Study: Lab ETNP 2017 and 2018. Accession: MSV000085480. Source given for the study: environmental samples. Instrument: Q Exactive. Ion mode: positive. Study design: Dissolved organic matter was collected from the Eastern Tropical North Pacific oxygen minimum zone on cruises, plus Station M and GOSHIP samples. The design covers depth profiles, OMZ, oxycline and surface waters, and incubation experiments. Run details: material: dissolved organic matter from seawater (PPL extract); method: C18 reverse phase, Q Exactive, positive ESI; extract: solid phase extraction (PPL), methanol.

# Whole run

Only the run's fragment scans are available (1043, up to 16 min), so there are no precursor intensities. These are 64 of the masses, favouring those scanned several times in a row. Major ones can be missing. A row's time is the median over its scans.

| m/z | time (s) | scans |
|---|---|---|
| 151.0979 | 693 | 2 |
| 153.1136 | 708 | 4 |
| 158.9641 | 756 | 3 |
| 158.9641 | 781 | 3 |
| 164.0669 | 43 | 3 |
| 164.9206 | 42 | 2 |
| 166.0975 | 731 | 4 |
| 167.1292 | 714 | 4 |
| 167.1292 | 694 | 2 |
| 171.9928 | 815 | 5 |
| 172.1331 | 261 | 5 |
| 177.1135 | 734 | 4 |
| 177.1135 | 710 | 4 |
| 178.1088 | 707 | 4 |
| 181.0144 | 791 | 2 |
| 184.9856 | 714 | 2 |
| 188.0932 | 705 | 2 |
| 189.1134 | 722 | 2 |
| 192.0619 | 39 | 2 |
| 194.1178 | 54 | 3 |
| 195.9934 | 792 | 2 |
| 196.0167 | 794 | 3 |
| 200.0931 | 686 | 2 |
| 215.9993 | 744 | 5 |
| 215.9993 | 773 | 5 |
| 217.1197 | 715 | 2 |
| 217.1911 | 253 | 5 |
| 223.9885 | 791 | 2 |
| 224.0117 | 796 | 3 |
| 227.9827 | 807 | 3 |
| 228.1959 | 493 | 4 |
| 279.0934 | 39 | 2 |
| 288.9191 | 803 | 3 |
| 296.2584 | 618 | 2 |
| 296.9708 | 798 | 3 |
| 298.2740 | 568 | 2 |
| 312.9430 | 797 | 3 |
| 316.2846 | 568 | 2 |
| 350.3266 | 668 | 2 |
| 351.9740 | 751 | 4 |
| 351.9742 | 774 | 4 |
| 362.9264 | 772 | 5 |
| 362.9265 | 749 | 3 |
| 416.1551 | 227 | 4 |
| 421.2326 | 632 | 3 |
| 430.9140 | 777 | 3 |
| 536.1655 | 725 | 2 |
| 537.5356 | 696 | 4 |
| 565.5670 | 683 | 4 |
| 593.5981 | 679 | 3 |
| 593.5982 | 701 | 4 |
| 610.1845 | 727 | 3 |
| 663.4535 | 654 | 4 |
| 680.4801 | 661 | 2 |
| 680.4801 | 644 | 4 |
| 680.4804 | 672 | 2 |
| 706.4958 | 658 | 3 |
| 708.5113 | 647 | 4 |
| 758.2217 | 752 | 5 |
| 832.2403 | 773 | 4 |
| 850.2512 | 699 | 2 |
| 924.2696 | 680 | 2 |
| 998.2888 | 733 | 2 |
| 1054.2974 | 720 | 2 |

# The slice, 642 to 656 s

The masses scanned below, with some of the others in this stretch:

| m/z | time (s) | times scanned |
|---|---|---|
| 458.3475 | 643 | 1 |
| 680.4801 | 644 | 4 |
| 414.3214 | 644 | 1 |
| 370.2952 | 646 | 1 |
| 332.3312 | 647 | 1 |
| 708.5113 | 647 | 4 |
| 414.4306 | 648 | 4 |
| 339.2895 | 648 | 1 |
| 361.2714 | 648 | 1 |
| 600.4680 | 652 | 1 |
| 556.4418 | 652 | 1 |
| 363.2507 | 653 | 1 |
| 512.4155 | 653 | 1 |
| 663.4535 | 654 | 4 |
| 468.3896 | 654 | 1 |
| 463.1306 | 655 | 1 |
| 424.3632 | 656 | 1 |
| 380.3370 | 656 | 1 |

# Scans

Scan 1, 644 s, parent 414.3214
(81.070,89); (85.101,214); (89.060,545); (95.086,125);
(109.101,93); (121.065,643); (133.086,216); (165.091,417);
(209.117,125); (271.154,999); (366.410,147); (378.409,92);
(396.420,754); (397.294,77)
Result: Tentatively nonoxynol 4, CCCCCCCCCc1ccc(OCCOCCOCCOCCO)cc1 or a related isomer (C23H40O5, [M+NH4]+). (p = 0.51).
Annotated peaks:
- 397.294 C23H41O5+ (loss of NH3)
- 271.154 C14H23O5+
- 209.117 C12H17O3+
- 165.091 C10H13O2+
- 121.065 C8H9O+
- 109.101 C8H13+
- 95.086 C7H11+
- 85.101 C6H13+
- 81.070 C6H9+
Chance of each structure for C23H40O5 [M+NH4]+:
- nonoxynol 4, CCCCCCCCCc1ccc(OCCOCCOCCOCCO)cc1 0.07
- CCCCCCC(C)(C)c1ccc(OCCOCCOCCOCCO)cc1 0.05
- not listed 0.88

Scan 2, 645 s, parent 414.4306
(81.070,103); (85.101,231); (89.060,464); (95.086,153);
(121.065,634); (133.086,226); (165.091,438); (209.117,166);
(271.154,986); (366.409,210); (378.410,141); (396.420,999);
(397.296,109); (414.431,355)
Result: Likely formula C26H55NO2 ([M+H]+, ion C26H56NO2+).

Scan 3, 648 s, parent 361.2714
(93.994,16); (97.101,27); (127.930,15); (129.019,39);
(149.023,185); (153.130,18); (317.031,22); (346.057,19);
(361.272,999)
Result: Composition C21H38NaO3+; not identified further. This ion alone may not settle the call.

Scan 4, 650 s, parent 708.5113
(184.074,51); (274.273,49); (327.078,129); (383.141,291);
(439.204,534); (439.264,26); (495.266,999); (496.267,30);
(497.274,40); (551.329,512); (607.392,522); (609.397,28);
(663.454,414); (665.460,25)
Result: Neutral losses: C2H7N to 663.454. Ranked ion formulas (unconfirmed): C44H71NO4P+ 0.14. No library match.

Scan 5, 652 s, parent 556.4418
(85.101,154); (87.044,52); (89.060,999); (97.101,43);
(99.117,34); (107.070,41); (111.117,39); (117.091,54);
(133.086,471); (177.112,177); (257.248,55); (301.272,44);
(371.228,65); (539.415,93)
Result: Tentatively Octaethylene glycol monododecyl ether, CCCCCCCCCCCCOCCOCCOCCOCCOCCOCCOCCOCCO or a related isomer (C28H58O9, [M+NH4]+). (p = 0.58). Class: Organooxygen compounds.
Annotated peaks:
- 539.415 C28H59O9+ (loss of NH3)
- 371.228 C16H35O9+
- 257.248 C16H33O2+
- 177.112 C8H17O4+
- 133.086 C6H13O3+
- 117.091 C6H13O2+
- 107.070 C4H11O3+
- 97.101 C7H13+
- 89.060 C4H9O2+
- 87.044 C4H7O2+
- 85.101 C6H13+

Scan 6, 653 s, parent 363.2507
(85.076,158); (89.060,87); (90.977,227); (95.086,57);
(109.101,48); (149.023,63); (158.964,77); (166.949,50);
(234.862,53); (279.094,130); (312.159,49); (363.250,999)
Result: Best ion formula, uncertain: C20H36NaO4+. This scan alone may not settle the call.

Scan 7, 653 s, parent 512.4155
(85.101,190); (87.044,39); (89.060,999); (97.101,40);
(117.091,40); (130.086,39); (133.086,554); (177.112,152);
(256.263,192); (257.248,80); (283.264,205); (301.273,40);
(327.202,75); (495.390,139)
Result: Tentatively Dodecylheptaglycol, CCCCCCCCCCCCOCCOCCOCCOCCOCCOCCOCCO or a related isomer (C26H54O8, [M+NH4]+). (p = 0.69). Class: Organooxygen compounds.
Annotated peaks:
- 495.390 C26H55O8+ (loss of NH3)
- 327.202 C14H31O8+
- 257.248 C16H33O2+
- 256.263 C16H34NO+
- 177.112 C8H17O4+
- 133.086 C6H13O3+
- 117.091 C6H13O2+
- 89.060 C4H9O2+
- 85.101 C6H13+

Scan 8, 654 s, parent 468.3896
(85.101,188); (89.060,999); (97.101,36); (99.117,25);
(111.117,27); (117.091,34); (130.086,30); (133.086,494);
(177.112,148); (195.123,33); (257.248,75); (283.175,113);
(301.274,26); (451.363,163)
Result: Likely formula C24H50O7 ([M+NH4]+, ion C24H54NO7+). (p = 0.82). Class: Organooxygen compounds.
Annotated peaks:
- 451.363 C24H51O7+ (loss of NH3)
- 283.175 C12H27O7+
- 257.248 C16H33O2+
- 85.101 C6H13+
Chance of each structure for C24H50O7 [M+NH4]+:
- Hexaethylene glycol monododecyl ether, CCCCCCCCCCCCOCCOCCOCCOCCOCCOCCO 0.38
- CCCCCCCCCCC(C)OCCOCCOCCOCCOCCOCCO (in silico) 0.05
- not listed 0.57

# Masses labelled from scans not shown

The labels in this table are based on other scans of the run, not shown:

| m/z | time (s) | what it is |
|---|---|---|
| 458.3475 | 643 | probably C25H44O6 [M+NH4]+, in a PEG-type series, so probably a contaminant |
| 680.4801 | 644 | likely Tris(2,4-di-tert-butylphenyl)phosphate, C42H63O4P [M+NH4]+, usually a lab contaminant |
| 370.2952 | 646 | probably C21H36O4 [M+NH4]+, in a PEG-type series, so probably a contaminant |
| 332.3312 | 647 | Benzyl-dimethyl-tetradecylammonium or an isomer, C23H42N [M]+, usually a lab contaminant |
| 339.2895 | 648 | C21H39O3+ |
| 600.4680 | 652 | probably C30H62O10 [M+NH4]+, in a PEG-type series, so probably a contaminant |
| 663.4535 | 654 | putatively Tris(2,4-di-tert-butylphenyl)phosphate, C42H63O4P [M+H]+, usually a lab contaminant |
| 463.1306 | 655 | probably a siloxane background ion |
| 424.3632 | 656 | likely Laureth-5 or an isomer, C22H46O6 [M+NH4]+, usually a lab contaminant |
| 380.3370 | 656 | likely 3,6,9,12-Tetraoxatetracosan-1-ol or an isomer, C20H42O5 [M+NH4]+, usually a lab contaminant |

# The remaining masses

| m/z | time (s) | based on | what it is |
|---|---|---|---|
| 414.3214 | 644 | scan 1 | tentatively nonoxynol 4 or an isomer, C23H40O5 [M+NH4]+, usually a lab contaminant |
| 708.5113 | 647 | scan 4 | unlabelled |
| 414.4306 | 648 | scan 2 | probably C26H55NO2 [M+H]+ |
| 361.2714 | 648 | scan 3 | probably C21H38NaO3+ |
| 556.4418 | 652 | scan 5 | tentatively Octaethylene glycol monododecyl ether or an isomer, C28H58O9 [M+NH4]+, usually a lab contaminant |
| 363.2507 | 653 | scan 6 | tentatively C20H36NaO4+ |
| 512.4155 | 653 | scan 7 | tentatively Dodecylheptaglycol or an isomer, C26H54O8 [M+NH4]+, usually a lab contaminant |
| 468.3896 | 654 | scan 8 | probably C24H50O7 [M+NH4]+, in a PEG-type series, so probably a contaminant |